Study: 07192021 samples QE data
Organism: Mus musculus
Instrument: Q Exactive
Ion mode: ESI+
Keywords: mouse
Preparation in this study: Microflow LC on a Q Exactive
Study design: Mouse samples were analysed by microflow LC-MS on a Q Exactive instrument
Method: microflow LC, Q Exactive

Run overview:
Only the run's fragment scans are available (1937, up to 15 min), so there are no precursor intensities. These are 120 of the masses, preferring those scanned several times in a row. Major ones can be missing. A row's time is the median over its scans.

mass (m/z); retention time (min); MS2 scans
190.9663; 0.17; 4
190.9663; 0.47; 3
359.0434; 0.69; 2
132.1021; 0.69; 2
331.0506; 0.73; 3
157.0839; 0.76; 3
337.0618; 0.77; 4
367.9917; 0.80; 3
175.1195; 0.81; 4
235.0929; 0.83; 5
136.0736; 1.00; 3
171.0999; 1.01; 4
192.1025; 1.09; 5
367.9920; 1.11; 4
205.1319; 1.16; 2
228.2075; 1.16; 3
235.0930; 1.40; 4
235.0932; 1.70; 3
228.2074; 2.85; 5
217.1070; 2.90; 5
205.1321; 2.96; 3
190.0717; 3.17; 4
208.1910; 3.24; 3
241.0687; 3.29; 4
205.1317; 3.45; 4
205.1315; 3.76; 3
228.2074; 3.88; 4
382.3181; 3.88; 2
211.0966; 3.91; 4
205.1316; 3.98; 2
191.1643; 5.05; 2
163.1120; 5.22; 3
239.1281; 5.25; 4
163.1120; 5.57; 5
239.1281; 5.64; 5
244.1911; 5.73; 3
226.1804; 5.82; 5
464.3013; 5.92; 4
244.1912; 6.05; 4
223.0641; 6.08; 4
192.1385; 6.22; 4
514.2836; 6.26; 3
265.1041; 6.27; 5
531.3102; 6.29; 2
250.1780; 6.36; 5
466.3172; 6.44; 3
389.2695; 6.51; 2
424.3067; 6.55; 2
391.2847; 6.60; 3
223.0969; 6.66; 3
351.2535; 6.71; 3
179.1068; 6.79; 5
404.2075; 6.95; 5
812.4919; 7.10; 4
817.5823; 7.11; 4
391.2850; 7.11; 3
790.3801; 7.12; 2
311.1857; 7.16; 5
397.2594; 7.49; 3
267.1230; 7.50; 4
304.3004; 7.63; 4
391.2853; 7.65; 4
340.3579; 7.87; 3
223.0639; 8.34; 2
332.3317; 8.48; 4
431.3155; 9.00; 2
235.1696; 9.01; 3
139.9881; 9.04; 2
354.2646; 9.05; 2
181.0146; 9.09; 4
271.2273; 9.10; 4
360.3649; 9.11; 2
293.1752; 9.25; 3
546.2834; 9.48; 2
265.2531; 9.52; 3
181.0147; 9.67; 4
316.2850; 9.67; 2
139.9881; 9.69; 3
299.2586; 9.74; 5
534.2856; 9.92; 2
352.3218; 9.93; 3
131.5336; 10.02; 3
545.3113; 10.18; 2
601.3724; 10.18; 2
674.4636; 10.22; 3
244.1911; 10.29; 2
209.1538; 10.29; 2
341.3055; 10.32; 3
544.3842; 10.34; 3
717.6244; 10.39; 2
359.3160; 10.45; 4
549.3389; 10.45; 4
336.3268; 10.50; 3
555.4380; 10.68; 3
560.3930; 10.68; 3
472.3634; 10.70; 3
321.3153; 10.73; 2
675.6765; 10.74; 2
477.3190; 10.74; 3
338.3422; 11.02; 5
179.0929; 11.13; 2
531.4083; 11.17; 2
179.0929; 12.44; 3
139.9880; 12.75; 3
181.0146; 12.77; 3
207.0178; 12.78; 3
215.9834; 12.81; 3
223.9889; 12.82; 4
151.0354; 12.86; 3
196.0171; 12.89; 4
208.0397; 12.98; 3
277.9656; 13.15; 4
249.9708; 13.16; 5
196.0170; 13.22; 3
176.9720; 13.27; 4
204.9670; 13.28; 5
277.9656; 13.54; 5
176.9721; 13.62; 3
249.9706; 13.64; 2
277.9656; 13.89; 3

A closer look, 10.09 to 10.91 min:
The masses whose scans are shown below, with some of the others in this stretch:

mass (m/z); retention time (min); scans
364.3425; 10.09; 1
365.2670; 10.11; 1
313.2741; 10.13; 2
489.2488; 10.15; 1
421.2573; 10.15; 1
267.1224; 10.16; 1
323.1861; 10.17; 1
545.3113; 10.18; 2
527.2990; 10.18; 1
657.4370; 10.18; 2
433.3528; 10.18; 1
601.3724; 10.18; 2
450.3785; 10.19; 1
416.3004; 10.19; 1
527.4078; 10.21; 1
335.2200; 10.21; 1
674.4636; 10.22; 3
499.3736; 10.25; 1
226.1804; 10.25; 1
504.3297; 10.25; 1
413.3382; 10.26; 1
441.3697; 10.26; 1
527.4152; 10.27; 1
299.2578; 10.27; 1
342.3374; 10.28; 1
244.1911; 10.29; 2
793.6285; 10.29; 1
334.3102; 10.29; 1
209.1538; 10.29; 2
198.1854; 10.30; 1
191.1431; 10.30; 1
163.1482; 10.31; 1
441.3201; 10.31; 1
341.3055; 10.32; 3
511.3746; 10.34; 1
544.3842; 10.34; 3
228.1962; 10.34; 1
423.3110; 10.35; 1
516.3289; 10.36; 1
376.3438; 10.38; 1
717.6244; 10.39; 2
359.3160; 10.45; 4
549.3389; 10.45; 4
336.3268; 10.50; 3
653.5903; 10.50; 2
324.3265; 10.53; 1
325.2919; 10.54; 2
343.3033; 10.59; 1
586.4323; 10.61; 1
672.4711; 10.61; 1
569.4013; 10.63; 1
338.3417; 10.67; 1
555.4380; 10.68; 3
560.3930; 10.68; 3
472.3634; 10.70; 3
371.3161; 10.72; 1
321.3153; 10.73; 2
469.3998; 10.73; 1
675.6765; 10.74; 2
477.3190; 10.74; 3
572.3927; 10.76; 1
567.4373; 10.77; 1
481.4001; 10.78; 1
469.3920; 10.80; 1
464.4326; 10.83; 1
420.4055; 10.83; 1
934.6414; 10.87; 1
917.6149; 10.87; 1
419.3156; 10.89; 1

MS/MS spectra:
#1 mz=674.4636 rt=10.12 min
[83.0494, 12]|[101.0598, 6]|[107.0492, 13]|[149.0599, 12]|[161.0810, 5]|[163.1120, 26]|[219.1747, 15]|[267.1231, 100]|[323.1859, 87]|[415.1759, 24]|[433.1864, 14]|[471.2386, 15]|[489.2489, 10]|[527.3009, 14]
[M+NH4]+ of C39H60O8, probably CC(C)(C)c1cc(CCC(=O)OCC(CO)(CO)COC(=O)CCc2cc(C(C)(C)C)c(O)c(C(C)(C)C)c2)cc(C(C)(C)C)c1O. Confidence 0.77. Likely class: Benzene and substituted derivatives.
Ranked candidates for C39H60O8 [M+NH4]+:
- CC(C)(C)c1cc(CCC(=O)OCC(CO)(CO)COC(=O)CCc2cc(C(C)(C)C)c(O)c(C(C)(C)C)c2)cc(C(C)(C)C)c1O (0.77)
- not listed (0.23)
Peaks:
- 489.2489 = C27H37O8+
- 433.1864 = C23H29O8+
- 323.1859 = C18H27O5+
- 267.1231 = C14H19O5+
- 219.1747 = C15H23O+ (*Cc1cc(C(C)(C)C)c(O)c(C(C)(C)C)c1)
- 163.1120 = C11H15O+
- 161.0810 = C7H13O4+
- 149.0599 = C9H9O2+
- 107.0492 = C7H7O+ hydroxybenzyl
- 101.0598 = C5H9O2+
- 83.0494 = C5H7O+

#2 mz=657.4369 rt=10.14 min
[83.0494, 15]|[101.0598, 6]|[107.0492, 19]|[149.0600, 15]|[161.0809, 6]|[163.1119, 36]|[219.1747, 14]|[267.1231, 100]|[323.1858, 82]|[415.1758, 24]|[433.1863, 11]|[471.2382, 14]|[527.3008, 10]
Appears at about the same time as scan 1, and together they fit one molecule, C39H60O8, as [M+NH4]+ there and [M+H]+ here. Tentatively CC(C)(C)c1cc(CCC(=O)OCC(CO)(CO)COC(=O)CCc2cc(C(C)(C)C)c(O)c(C(C)(C)C)c2)cc(C(C)(C)C)c1O (C39H60O8, [M+H]+). Confidence 0.62. Likely class: Benzene and substituted derivatives.
Ranked candidates for C39H60O8 [M+H]+:
- CC(C)(C)c1cc(CCC(=O)OCC(CO)(CO)COC(=O)CCc2cc(C(C)(C)C)c(O)c(C(C)(C)C)c2)cc(C(C)(C)C)c1O (0.62)
- CC(C)(C)c1cc(CCC(=O)OCC(C)(COC(=O)CCc2cc(C(C)(C)C)c(O)c(C(C)(C)C)c2)C(O)O)cc(C(C)(C)C)c1O (0.07)
- not listed (0.31)
Peaks:
- 527.3008 = C31H43O7+
- 471.2382 = C27H35O7+
- 433.1863 = C23H29O8+
- 415.1758 = C23H27O7+
- 323.1858 = C18H27O5+
- 267.1231 = C14H19O5+
- 219.1747 = C15H23O+
- 163.1119 = C11H15O+
- 161.0809 = C7H13O4+
- 149.0600 = C9H9O2+
- 107.0492 = C7H7O+
- 101.0598 = C5H9O2+
- 83.0494 = C5H7O+

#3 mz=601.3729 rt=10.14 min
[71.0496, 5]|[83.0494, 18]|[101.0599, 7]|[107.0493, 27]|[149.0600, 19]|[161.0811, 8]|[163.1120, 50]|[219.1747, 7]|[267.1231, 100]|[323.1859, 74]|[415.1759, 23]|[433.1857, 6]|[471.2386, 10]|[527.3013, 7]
Ion formula probably C35H53O8+. Confidence 0.63.
Ranked candidates for C35H52O8 [M+H]+:
- CC(C)(C)c1cc(CCC(=O)OCC(CO)(CO)COC(=O)CCc2cc(C(C)(C)C)c(O)c(C(C)(C)C)c2)ccc1O (in silico) (0.16)
- not listed (0.84)
Peaks:
- 527.3013 = C31H43O7+ (loss of C4H10O)
- 471.2386 = C27H35O7+
- 433.1857 = C23H29O8+
- 415.1759 = C23H27O7+
- 323.1859 = C18H27O5+
- 267.1231 = C14H19O5+
- 219.1747 = C15H23O+
- 163.1120 = C11H15O+
- 161.0811 = C7H13O4+
- 149.0600 = C9H9O2+
- 107.0493 = C7H7O+
- 101.0599 = C5H9O2+
- 83.0494 = C5H7O+
- 71.0496 = C4H7O+

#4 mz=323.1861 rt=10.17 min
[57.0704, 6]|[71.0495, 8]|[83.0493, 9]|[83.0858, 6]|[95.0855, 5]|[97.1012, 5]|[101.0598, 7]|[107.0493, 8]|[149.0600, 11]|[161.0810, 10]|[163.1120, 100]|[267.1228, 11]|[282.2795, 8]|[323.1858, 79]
Ion formula probably C18H27O5+. The call may need more than this one scan. Confidence 0.59.
Peaks:
- 323.1858 = C18H27O5+ (precursor)
- 267.1228 = C14H19O5+ (loss of C4H8)
- 163.1120 = C11H15O+
- 161.0810 = C7H13O4+
- 149.0600 = C9H9O2+
- 107.0493 = C7H7O+
- 101.0598 = C5H9O2+
- 97.1012 = C7H13+
- 95.0855 = C7H11+
- 83.0858 = C6H11+
- 83.0493 = C5H7O+
- 71.0495 = C4H7O+
- 57.0704 = C4H9+

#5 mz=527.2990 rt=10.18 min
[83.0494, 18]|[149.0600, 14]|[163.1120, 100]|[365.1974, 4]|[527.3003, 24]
Fragments with one fitting formula: 163.1120 C11H15O+, 83.0494 C5H7O+.

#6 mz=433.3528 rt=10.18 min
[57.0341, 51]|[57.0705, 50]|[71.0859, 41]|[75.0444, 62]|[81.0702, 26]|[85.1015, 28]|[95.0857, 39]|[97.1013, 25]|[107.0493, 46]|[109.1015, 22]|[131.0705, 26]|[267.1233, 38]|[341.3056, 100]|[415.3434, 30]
Tentatively 3-(2,3-Dihydroxypropoxy)-2-hydroxypropyl stearate, CCCCCCCCCCCCCCCCCC(=O)OCC(O)COCC(O)CO or a related isomer (C24H48O6, [M+H]+). Confidence 0.58. Likely class: Glycerolipids.
Peaks:
- 415.3434 = C24H47O5+ (loss of H2O)
- 341.3056 = C21H41O3+ (loss of C3H8O3)
- 131.0705 = C6H11O3+
- 109.1015 = C8H13+
- 107.0493 = C7H7O+
- 97.1013 = C7H13+
- 95.0857 = C7H11+
- 85.1015 = C6H13+
- 81.0702 = C6H9+
- 75.0444 = C3H7O2+
- 71.0859 = C5H11+
- 57.0705 = C4H9+
- 57.0341 = C3H5O+

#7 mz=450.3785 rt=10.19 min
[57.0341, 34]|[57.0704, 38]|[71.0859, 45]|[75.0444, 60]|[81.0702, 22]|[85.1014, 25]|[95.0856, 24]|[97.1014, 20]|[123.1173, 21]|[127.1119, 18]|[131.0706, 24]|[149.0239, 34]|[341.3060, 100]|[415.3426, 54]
Comes out with scan 6, and the two masses fit one molecule, C24H48O6, as [M+H]+ there and [M+NH4]+ here. Tentatively 3-(2,3-Dihydroxypropoxy)-2-hydroxypropyl stearate, CCCCCCCCCCCCCCCCCC(=O)OCC(O)COCC(O)CO or a related isomer (C24H48O6, [M+NH4]+). Confidence 0.54. Likely class: Glycerolipids.
Peaks:
- 415.3426 = C24H47O5+ (loss of H2O + NH3)
- 341.3060 = C21H41O3+
- 131.0706 = C6H11O3+
- 127.1119 = C8H15O+
- 123.1173 = C9H15+
- 97.1014 = C7H13+
- 95.0856 = C7H11+
- 85.1014 = C6H13+
- 81.0702 = C6H9+
- 75.0444 = C3H7O2+
- 71.0859 = C5H11+
- 57.0704 = C4H9+
- 57.0341 = C3H5O+

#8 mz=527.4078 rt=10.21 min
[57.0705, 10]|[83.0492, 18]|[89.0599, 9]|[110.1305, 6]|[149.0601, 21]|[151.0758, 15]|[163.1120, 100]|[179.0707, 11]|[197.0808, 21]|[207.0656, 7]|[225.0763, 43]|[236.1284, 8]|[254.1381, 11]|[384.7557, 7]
Fragments with one fitting formula: 163.1120 C11H15O+, 151.0758 C9H11O2+, 89.0599 C4H9O2+, 83.0492 C5H7O+, 57.0705 C4H9+.

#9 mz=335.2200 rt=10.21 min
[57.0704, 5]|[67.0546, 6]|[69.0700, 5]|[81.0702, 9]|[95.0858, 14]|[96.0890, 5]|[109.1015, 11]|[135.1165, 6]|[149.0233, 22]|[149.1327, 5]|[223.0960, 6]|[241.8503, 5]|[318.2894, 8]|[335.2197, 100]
Ion C18H32NaO4+, likely [M+Na]+ of C18H32O4; structure open. Another ion of the same compound would help confirm this. Confidence 0.81.
Peaks:
- 335.2197 = C18H32NaO4+ (precursor)
- 149.1327 = C11H17+
- 135.1165 = C10H15+
- 109.1015 = C8H13+
- 95.0858 = C7H11+
- 81.0702 = C6H9+
- 69.0700 = C5H9+
- 67.0546 = C5H7+
- 57.0704 = C4H9+

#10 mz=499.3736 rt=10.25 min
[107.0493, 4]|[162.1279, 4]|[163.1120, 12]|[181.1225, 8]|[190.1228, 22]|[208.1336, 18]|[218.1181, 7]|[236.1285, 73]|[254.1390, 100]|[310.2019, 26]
Ion formula probably C27H51N2O6+. Confidence 0.61.
Peaks:
- 310.2019 = C17H28NO4+
- 254.1390 = C13H20NO4+
- 236.1285 = C13H18NO3+
- 218.1181 = C13H16NO2+
- 208.1336 = C12H18NO2+
- 190.1228 = C12H16NO+
- 181.1225 = C11H17O2+
- 163.1120 = C11H15O+
- 162.1279 = C11H16N+
- 107.0493 = C7H7O+

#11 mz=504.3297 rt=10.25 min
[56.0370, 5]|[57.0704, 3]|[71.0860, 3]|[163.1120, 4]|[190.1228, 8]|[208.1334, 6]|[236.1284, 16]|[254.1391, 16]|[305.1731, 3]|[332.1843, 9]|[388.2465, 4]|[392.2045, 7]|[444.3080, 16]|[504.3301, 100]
Ion formula probably C27H47NNaO6+. Confidence 0.61.
Peaks:
- 504.3301 = C27H47NNaO6+ (precursor)
- 444.3080 = C25H43NNaO4+ (loss of C2H4O2)
- 392.2045 = C19H31NNaO6+
- 388.2465 = C21H35NNaO4+
- 332.1843 = C17H27NNaO4+
- 305.1731 = C16H26NaO4+
- 254.1391 = C13H20NO4+
- 236.1284 = C13H18NO3+
- 208.1334 = C12H18NO2+
- 190.1228 = C12H16NO+
- 163.1120 = C11H15O+
- 71.0860 = C5H11+
- 57.0704 = C4H9+

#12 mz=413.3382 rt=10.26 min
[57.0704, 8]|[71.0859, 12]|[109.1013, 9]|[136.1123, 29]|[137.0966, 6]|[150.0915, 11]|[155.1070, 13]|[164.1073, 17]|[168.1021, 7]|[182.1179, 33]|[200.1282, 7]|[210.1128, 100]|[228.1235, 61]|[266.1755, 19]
Ion formula probably C23H45N2O4+. Confidence 0.78.
Peaks:
- 228.1235 = C11H18NO4+
- 210.1128 = C11H16NO3+
- 200.1282 = C10H18NO3+
- 182.1179 = C10H16NO2+
- 168.1021 = C9H14NO2+
- 164.1073 = C10H14NO+
- 155.1070 = C9H15O2+
- 150.0915 = C9H12NO+
- 137.0966 = C9H13O+
- 136.1123 = C9H14N+
- 109.1013 = C8H13+
- 71.0859 = C5H11+
- 57.0704 = C4H9+

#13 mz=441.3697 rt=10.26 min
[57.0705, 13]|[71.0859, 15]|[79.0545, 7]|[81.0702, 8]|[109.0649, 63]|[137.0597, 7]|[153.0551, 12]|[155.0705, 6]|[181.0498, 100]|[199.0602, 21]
Fragments with one fitting formula: 155.0705 C8H11O3+, 153.0551 C8H9O3+, 109.0649 C7H9O+, 81.0702 C6H9+, 79.0545 C6H7+, 71.0859 C5H11+, 57.0705 C4H9+.

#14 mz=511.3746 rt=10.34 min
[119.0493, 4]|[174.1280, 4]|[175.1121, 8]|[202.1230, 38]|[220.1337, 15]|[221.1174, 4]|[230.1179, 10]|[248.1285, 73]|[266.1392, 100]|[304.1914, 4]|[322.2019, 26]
Ranked ion formulas (unconfirmed): C28H51N2O6+, score 0.82. Assuming C28H51N2O6+: assigned product ions: 322.2019 C18H28NO4+, 266.1392 C14H20NO4+, 248.1285 C14H18NO3+, 230.1179 C14H16NO2+, 221.1174 C13H17O3+, 220.1337 C13H18NO2+, 202.1230 C13H16NO+, 175.1121 C12H15O+, 174.1280 C12H16N+, 119.0493 C8H7O+.

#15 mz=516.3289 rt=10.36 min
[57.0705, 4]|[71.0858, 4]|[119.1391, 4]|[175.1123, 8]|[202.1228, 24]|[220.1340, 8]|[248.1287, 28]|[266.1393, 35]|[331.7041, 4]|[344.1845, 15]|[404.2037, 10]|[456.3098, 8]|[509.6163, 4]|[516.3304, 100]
Fragments with one fitting formula: 71.0858 C5H11+. Ranked ion formulas (unconfirmed): C25H46N3O8+, score 0.27.

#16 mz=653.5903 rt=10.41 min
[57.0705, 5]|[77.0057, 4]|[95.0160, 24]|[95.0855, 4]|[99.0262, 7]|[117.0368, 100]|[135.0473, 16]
Fragments with one fitting formula: 57.0705 C4H9+. Ranked ion formulas (unconfirmed): C41H81O3S+, score 0.35.

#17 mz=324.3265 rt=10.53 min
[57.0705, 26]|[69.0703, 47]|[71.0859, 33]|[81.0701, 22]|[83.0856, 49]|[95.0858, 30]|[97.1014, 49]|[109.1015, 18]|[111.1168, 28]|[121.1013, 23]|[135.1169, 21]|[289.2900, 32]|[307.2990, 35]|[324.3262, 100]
Likely the lipid FA 21:1 amide (C21H41NO, [M+H]+). Confidence 0.75.
Peaks:
- 324.3262 = C21H42NO+ (precursor)
- 307.2990 = C21H39O+ (loss of NH3)
- 289.2900 = C21H37+ (loss of H2O + NH3)
- 135.1169 = C10H15+
- 121.1013 = C9H13+
- 111.1168 = C8H15+
- 109.1015 = C8H13+
- 97.1014 = C7H13+
- 95.0858 = C7H11+
- 83.0856 = C6H11+
- 81.0701 = C6H9+
- 71.0859 = C5H11+
- 69.0703 = C5H9+
- 57.0705 = C4H9+

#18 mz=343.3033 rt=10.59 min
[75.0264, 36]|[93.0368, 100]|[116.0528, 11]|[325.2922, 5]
Ranked ion formulas (unconfirmed): C21H43OS+, score 0.78. If right, neutral C21H42OS, [M+H]+. Assuming C21H43OS+: peaks explained: 325.2922 C21H41S+, 93.0368 C3H9OS+, 75.0264 C3H7S+.

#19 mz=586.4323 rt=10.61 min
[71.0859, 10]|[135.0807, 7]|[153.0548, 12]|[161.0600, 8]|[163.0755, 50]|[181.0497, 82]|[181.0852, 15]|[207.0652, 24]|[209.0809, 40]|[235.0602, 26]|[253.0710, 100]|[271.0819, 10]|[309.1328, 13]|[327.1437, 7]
Ion C32H60NO8+, likely [M+NH4]+ of C32H56O8; structure open. Confidence 0.78.
Peaks:
- 309.1328 = C16H21O6+
- 271.0819 = C12H15O7+
- 253.0710 = C12H13O6+
- 235.0602 = C12H11O5+
- 209.0809 = C11H13O4+
- 207.0652 = C11H11O4+
- 181.0852 = C10H13O3+
- 181.0497 = C9H9O4+
- 163.0755 = C10H11O2+
- 161.0600 = C10H9O2+
- 153.0548 = C8H9O3+
- 135.0807 = C9H11O+
- 71.0859 = C5H11+

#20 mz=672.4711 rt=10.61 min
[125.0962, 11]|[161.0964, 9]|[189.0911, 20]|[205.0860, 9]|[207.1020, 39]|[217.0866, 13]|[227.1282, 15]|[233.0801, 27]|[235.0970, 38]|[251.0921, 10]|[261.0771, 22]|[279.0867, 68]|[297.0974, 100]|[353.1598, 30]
Fragments with one fitting formula: 125.0962 C8H13O+.

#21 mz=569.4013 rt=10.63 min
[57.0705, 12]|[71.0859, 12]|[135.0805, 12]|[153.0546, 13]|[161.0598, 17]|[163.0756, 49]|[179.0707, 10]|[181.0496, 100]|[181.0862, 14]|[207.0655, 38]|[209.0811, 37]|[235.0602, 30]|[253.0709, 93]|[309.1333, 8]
Fragments with one fitting formula: 153.0546 C8H9O3+, 135.0805 C9H11O+, 71.0859 C5H11+, 57.0705 C4H9+.

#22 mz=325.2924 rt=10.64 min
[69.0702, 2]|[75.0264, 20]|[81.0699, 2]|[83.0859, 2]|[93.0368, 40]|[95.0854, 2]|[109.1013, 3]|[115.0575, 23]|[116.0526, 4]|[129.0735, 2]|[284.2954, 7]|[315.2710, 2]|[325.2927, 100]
Fragments with one fitting formula: 109.1013 C8H13+, 95.0854 C7H11+.

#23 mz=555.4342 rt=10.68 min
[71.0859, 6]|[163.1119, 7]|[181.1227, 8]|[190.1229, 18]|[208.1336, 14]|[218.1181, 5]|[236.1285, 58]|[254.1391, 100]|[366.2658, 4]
Fragments with one fitting formula: 163.1119 C11H15O+, 71.0859 C5H11+.

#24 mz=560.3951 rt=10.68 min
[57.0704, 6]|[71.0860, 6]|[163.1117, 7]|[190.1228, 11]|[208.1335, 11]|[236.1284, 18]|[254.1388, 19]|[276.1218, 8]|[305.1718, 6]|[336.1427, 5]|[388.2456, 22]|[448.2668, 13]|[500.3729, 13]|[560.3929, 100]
Ion formula probably C31H55NNaO6+. Confidence 0.66.
Peaks:
- 560.3929 = C31H55NNaO6+ (precursor)
- 500.3729 = C29H51NNaO4+ (loss of C2H4O2)
- 448.2668 = C23H39NNaO6+
- 388.2456 = C21H35NNaO4+
- 336.1427 = C15H23NNaO6+
- 305.1718 = C16H26NaO4+
- 276.1218 = C13H19NNaO4+
- 254.1388 = C13H20NO4+
- 236.1284 = C13H18NO3+
- 208.1335 = C12H18NO2+
- 190.1228 = C12H16NO+
- 163.1117 = C11H15O+
- 71.0860 = C5H11+
- 57.0704 = C4H9+

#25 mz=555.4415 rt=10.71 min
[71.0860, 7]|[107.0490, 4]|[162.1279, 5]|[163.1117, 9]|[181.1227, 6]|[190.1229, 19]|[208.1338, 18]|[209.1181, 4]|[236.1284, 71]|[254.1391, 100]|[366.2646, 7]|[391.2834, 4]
Fragments with one fitting formula: 163.1117 C11H15O+, 162.1279 C11H16N+, 71.0860 C5H11+.

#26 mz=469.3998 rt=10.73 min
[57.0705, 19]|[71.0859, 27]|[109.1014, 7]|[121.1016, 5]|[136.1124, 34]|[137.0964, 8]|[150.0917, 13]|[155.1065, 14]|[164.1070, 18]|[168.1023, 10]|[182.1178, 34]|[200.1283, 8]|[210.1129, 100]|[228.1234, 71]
Ranked ion formulas (unconfirmed): C27H53N2O4+, score 0.60. If right, neutral C27H52N2O4, [M+H]+. Assuming C27H53N2O4+: peaks explained: 228.1234 C11H18NO4+, 210.1129 C11H16NO3+, 200.1283 C10H18NO3+, 182.1178 C10H16NO2+, 168.1023 C9H14NO2+, 164.1070 C10H14NO+, 155.1065 C9H15O2+, 150.0917 C9H12NO+, 137.0964 C9H13O+, 136.1124 C9H14N+, 121.1016 C9H13+, 109.1014 C8H13+, 71.0859 C5H11+, 57.0705 C4H9+.

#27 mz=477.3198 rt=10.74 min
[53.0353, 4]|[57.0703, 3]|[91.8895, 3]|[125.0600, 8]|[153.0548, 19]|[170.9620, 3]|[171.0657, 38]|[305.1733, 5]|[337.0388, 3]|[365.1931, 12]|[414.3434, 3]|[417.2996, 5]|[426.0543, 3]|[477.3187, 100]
Ion C26H46NaO6+, likely [M+Na]+ of C26H46O6; structure open. Confidence 0.86.
Ranked candidates for C26H46O6 [M+Na]+:
- CCCCC(CC)COC(=O)C1CCC(OC(C)=O)CC1C(=O)OCC(CC)CCCC (in silico) (0.06)
- CCCCC(CC)COC(=O)C1CC(OC(C)=O)CC(C(=O)OCC(CC)CCCC)C1 (in silico) (0.04)
- not listed (0.90)
Peaks:
- 477.3187 = C26H46NaO6+ (precursor)
- 365.1931 = C18H30NaO6+
- 305.1733 = C16H26NaO4+
- 171.0657 = C8H11O4+
- 153.0548 = C8H9O3+
- 125.0600 = C7H9O2+
- 57.0703 = C4H9+

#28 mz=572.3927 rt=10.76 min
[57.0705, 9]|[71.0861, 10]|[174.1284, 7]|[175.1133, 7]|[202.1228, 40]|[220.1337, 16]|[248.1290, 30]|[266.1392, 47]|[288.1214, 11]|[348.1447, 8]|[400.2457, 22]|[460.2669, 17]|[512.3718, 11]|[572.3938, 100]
Neutral losses: C2H4O2 to 512.3718. Fragments with one fitting formula: 174.1284 C12H16N+, 71.0861 C5H11+, 57.0705 C4H9+.

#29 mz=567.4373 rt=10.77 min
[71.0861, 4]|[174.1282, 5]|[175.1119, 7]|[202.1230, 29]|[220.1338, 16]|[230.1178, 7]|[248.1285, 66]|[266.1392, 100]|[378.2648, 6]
Ion formula probably C32H59N2O6+. Confidence 0.66.
Peaks:
- 378.2648 = C22H36NO4+
- 266.1392 = C14H20NO4+
- 248.1285 = C14H18NO3+
- 230.1178 = C14H16NO2+
- 220.1338 = C13H18NO2+
- 202.1230 = C13H16NO+
- 175.1119 = C12H15O+
- 174.1282 = C12H16N+
- 71.0861 = C5H11+

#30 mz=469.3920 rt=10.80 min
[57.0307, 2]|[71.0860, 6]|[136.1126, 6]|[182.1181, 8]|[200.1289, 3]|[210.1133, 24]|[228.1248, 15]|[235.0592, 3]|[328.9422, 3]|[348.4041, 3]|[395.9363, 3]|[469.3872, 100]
Fragments with one fitting formula: 136.1126 C9H14N+, 71.0860 C5H11+.

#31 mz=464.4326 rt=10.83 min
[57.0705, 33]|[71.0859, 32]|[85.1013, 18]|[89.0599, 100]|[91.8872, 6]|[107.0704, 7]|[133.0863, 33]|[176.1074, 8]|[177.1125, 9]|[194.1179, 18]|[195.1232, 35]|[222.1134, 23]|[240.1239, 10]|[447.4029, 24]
Tentatively 2-[2-[2-(2-octadecoxyethoxy)ethoxy]ethoxy]ethanol, CCCCCCCCCCCCCCCCCCOCCOCCOCCOCCO or a related isomer (C26H54O5, [M+NH4]+). Confidence 0.65. Likely class: Organooxygen compounds.
Peaks:
- 195.1232 = C8H19O5+
- 107.0704 = C4H11O3+
- 85.1013 = C6H13+
- 71.0859 = C5H11+
- 57.0705 = C4H9+

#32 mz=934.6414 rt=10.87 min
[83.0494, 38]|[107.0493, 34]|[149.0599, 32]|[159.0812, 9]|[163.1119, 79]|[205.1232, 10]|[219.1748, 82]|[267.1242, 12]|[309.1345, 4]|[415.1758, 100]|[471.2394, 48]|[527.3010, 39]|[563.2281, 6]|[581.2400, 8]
Tentatively CC(C)(C)c1cc(CCC(=O)OCC(CO)(COC(=O)CCc2cc(C(C)(C)C)c(O)c(C(C)(C)C)c2)COC(=O)CCc2cc(C(C)(C)C)c(O)c(C(C)(C)C)c2)cc(C(C)(C)C)c1O (C56H84O10, [M+NH4]+). Confidence 0.67. Likely class: Benzene and substituted derivatives.
Ranked candidates for C56H84O10 [M+NH4]+:
- CC(C)(C)c1cc(CCC(=O)OCC(CO)(COC(=O)CCc2cc(C(C)(C)C)c(O)c(C(C)(C)C)c2)COC(=O)CCc2cc(C(C)(C)C)c(O)c(C(C)(C)C)c2)cc(C(C)(C)C)c1O (0.67)
- not listed (0.33)
Peaks:
- 581.2400 = C32H37O10+
- 527.3010 = C31H43O7+
- 471.2394 = C27H35O7+
- 415.1758 = C23H27O7+
- 309.1345 = C16H21O6+
- 219.1748 = C15H23O+
- 205.1232 = C13H17O2+
- 163.1119 = C11H15O+
- 159.0812 = C11H11O+
- 149.0599 = C9H9O2+
- 107.0493 = C7H7O+
- 83.0494 = C5H7O+

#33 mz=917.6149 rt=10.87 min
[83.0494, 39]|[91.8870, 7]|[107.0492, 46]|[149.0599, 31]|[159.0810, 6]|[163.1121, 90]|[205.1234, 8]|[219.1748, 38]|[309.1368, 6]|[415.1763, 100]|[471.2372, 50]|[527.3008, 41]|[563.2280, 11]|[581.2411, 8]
Comes out with scan 32, and the two masses fit one molecule, C56H84O10, as [M+NH4]+ there and [M+H]+ here. [M+H]+ of C56H84O10, probably CC(C)(C)c1cc(CCC(=O)OCC(CO)(COC(=O)CCc2cc(C(C)(C)C)c(O)c(C(C)(C)C)c2)COC(=O)CCc2cc(C(C)(C)C)c(O)c(C(C)(C)C)c2)cc(C(C)(C)C)c1O. Confidence 0.74.
Ranked candidates for C56H84O10 [M+H]+:
- CC(C)(C)c1cc(CCC(=O)OCC(CO)(COC(=O)CCc2cc(C(C)(C)C)c(O)c(C(C)(C)C)c2)COC(=O)CCc2cc(C(C)(C)C)c(O)c(C(C)(C)C)c2)cc(C(C)(C)C)c1O (0.74)
- not listed (0.26)
Peaks:
- 563.2280 = C32H35O9+
- 527.3008 = C31H43O7+
- 471.2372 = C27H35O7+
- 415.1763 = C23H27O7+
- 219.1748 = C15H23O+ (*Cc1cc(C(C)(C)C)c(O)c(C(C)(C)C)c1)
- 205.1234 = C13H17O2+
- 163.1121 = C11H15O+
- 159.0810 = C11H11O+
- 149.0599 = C9H9O2+
- 107.0492 = C7H7O+ hydroxybenzyl
- 83.0494 = C5H7O+

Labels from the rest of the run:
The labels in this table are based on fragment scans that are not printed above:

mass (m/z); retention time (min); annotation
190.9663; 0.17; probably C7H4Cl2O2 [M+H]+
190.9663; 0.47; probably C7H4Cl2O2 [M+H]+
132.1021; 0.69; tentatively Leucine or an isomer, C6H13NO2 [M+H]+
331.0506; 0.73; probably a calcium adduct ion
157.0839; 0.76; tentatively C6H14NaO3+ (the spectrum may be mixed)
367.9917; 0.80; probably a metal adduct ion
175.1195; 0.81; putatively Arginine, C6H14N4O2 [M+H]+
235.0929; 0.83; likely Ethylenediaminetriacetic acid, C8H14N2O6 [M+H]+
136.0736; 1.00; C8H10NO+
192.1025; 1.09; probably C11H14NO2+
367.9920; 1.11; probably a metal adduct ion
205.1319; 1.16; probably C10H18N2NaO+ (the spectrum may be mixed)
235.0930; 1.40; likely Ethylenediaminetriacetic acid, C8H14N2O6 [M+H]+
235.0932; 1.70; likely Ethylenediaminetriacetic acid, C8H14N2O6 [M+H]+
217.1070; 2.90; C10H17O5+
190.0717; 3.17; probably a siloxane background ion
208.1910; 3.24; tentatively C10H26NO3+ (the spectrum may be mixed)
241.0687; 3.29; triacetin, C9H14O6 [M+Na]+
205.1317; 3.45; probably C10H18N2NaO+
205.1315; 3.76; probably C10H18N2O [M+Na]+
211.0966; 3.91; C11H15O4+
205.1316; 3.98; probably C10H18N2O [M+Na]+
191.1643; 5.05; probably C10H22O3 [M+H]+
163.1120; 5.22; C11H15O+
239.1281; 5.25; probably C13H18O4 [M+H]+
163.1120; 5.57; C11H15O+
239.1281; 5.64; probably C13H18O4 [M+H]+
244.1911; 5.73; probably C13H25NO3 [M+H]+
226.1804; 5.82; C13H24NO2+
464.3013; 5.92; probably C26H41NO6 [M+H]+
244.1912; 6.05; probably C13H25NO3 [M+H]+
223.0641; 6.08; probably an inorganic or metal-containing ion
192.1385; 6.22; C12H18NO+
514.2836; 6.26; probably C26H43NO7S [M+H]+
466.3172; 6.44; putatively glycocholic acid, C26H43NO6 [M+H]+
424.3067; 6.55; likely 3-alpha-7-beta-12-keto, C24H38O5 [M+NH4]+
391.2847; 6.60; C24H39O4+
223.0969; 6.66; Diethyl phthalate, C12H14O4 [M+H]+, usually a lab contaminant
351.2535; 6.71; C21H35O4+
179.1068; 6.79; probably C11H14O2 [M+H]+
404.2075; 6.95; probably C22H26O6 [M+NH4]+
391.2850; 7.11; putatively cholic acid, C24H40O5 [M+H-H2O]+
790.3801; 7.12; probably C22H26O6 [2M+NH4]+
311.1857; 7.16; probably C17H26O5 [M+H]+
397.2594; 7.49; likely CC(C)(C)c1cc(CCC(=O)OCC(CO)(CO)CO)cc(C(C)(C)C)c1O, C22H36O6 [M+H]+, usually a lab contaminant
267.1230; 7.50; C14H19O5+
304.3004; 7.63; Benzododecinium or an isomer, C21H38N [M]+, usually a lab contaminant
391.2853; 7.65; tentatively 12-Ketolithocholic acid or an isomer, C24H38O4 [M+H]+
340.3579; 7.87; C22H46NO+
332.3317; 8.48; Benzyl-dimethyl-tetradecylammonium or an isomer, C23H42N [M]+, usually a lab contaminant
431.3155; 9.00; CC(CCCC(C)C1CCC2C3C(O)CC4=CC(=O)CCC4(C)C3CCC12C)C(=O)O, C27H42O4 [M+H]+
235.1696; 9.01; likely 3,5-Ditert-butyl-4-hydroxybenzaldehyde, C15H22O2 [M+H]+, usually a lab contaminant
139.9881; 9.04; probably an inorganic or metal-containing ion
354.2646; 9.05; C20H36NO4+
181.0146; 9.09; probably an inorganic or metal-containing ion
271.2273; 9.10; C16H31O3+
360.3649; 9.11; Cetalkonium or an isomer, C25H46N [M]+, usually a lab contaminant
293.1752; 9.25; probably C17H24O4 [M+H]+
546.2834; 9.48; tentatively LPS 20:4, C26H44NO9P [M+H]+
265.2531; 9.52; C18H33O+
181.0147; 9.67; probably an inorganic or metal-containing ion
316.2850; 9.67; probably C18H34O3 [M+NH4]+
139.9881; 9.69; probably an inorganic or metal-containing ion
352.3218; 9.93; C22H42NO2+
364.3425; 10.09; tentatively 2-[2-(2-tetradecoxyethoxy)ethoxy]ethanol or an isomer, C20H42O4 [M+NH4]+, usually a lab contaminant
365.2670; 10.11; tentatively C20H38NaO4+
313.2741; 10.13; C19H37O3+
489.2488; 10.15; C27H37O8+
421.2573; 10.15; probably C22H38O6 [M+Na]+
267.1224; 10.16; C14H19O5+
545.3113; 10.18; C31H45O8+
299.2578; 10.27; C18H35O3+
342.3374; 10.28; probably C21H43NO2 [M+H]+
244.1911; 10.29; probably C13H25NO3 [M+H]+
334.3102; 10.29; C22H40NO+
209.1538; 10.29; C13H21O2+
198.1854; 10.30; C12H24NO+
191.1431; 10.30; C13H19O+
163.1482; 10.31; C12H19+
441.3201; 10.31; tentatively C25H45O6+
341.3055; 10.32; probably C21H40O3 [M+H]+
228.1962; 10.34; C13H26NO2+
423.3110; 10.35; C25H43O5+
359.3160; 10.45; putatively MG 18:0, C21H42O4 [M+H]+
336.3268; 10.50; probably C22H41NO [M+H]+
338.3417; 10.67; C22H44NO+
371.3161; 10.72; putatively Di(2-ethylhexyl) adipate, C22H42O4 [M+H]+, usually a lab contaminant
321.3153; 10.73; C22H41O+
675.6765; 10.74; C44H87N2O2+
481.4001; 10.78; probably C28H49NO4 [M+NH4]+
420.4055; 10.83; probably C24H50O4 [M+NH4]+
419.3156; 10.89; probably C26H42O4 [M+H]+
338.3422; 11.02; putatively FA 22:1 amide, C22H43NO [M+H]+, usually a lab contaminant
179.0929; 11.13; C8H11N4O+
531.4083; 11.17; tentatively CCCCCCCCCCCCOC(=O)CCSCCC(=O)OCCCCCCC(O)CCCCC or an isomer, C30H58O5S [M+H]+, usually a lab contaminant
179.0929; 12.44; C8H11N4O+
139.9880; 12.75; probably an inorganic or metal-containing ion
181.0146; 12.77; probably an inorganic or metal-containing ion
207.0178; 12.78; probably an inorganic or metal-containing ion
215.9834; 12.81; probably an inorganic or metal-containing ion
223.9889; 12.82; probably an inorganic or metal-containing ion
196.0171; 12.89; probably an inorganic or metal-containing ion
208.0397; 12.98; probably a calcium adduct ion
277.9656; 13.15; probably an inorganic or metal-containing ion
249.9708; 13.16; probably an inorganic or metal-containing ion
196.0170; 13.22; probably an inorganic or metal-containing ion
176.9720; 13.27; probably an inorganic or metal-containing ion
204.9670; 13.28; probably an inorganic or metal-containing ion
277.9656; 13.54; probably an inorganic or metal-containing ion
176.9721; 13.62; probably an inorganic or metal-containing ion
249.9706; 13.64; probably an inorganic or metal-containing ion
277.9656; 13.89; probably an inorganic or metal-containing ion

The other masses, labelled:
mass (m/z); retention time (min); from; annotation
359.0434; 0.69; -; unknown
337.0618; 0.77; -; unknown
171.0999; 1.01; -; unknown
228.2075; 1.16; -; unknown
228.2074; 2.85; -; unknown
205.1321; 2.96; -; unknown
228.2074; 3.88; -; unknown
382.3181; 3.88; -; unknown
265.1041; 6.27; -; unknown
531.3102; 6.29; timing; probably [M+NH4]+ of the molecule that gives 514.2836 (C26H43NO7S)
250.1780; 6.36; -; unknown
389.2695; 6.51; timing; probably [M+H-H2O]+ of the molecule that gives 424.3067 (likely 3-alpha-7-beta-12-keto)
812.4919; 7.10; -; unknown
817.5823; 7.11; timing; probably [2M+H]+ of the molecule that gives 391.2850 (putatively cholic acid)
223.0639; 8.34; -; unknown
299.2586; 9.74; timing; probably [M+H]+ of the molecule that gives 316.2850 (C18H34O3)
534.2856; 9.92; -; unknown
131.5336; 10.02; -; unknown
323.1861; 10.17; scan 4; tentatively C18H27O5+
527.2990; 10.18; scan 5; unknown
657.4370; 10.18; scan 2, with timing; probably [M+H]+ of the molecule that gives 674.4636 (C39H60O8), usually a lab contaminant
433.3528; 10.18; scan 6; tentatively 3-(2,3-Dihydroxypropoxy)-2-hydroxypropyl stearate or an isomer, C24H48O6 [M+H]+, usually a lab contaminant
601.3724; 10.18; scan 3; tentatively C35H53O8+
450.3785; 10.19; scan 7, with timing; probably [M+NH4]+ of the molecule that gives 433.3528 (C24H48O6), usually a lab contaminant
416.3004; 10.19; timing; probably [M+NH4]+ of the molecule that gives 421.2573 (C22H38O6)
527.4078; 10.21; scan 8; unknown
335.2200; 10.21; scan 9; probably C18H32O4 [M+Na]+
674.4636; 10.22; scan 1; likely CC(C)(C)c1cc(CCC(=O)OCC(CO)(CO)COC(=O)CCc2cc(C(C)(C)C)c(O)c(C(C)(C)C)c2)cc(C(C)(C)C)c1O, C39H60O8 [M+NH4]+, usually a lab contaminant
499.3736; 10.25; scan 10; tentatively C27H51N2O6+
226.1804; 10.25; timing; probably [M+H-H2O]+ of the molecule that gives 244.1911 (C13H25NO3)
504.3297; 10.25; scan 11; tentatively C27H47NNaO6+
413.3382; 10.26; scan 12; tentatively C23H45N2O4+
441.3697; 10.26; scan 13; unknown
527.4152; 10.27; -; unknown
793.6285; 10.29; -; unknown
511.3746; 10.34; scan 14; unknown
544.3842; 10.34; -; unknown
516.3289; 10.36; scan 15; unknown
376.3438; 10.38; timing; probably [M+NH4]+ of the molecule that gives 359.3160 (putatively MG 18:0)
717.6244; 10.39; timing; probably [2M+H]+ of the molecule that gives 359.3160 (putatively MG 18:0)
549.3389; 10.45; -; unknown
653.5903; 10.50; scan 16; unknown
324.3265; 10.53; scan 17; likely FA 21:1 amide, C21H41NO [M+H]+
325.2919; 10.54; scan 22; unknown
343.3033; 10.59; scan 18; unknown
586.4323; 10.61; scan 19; probably C32H56O8 [M+NH4]+
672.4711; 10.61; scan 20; unknown
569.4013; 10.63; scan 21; unknown
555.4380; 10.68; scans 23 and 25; unknown
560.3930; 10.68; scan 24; tentatively C31H55NNaO6+
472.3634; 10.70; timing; probably [M+NH4]+ of the molecule that gives 477.3190 (C26H46O6)
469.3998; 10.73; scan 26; unknown
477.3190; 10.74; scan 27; probably C26H46O6 [M+Na]+
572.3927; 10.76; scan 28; unknown
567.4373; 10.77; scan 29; tentatively C32H59N2O6+
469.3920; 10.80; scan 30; unknown
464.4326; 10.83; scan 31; tentatively 2-[2-[2-(2-octadecoxyethoxy)ethoxy]ethoxy]ethanol or an isomer, C26H54O5 [M+NH4]+, usually a lab contaminant
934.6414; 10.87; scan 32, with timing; probably [M+NH4]+ of the molecule that gives 917.6149 (C56H84O10), usually a lab contaminant
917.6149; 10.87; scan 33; likely CC(C)(C)c1cc(CCC(=O)OCC(CO)(COC(=O)CCc2cc(C(C)(C)C)c(O)c(C(C)(C)C)c2)COC(=O)CCc2cc(C(C)(C)C)c(O)c(C(C)(C)C)c2)cc(C(C)(C)C)c1O, C56H84O10 [M+H]+, usually a lab contaminant
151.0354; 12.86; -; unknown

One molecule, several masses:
- At 6.26 min, 2 masses probably come from one molecule, C26H43NO7S: 514.2836 [M+H]+ and 531.3102 [M+NH4]+.
- At 6.55 min, 2 masses probably come from one molecule, likely 3-alpha-7-beta-12-keto (C24H38O5): 424.3067 [M+NH4]+ and 389.2695 [M+H-H2O]+.
- At 7.11 min, 2 masses probably come from one molecule, putatively cholic acid (C24H40O5): 391.2850 [M+H-H2O]+ and 817.5823 [2M+H]+.
- At 9.67 min, 2 masses probably come from one molecule, C18H34O3: 316.2850 [M+NH4]+ and 299.2586 [M+H]+.
- At 10.15 min, 2 masses probably come from one molecule, C22H38O6: 421.2573 [M+Na]+ and 416.3004 [M+NH4]+.
- At 10.18 min, 2 masses probably come from one molecule, tentatively 3-(2,3-Dihydroxypropoxy)-2-hydroxypropyl stearate or an isomer (C24H48O6), usually a lab contaminant: 433.3528 [M+H]+ and 450.3785 [M+NH4]+.
- At 10.22 min, 2 masses probably come from one molecule, likely CC(C)(C)c1cc(CCC(=O)OCC(CO)(CO)COC(=O)CCc2cc(C(C)(C)C)c(O)c(C(C)(C)C)c2)cc(C(C)(C)C)c1O (C39H60O8), usually a lab contaminant: 674.4636 [M+NH4]+ and 657.4370 [M+H]+.
- At 10.29 min, 2 masses probably come from one molecule, C13H25NO3: 244.1911 [M+H]+ and 226.1804 [M+H-H2O]+.
- At 10.45 min, 3 masses probably come from one molecule, putatively MG 18:0 (C21H42O4): 359.3160 [M+H]+, 376.3438 [M+NH4]+ and 717.6244 [2M+H]+.
- At 10.74 min, 2 masses probably come from one molecule, C26H46O6: 477.3190 [M+Na]+ and 472.3634 [M+NH4]+.
- At 10.87 min, 2 masses probably come from one molecule, likely CC(C)(C)c1cc(CCC(=O)OCC(CO)(COC(=O)CCc2cc(C(C)(C)C)c(O)c(C(C)(C)C)c2)COC(=O)CCc2cc(C(C)(C)C)c(O)c(C(C)(C)C)c2)cc(C(C)(C)C)c1O (C56H84O10), usually a lab contaminant: 917.6149 [M+H]+ and 934.6414 [M+NH4]+.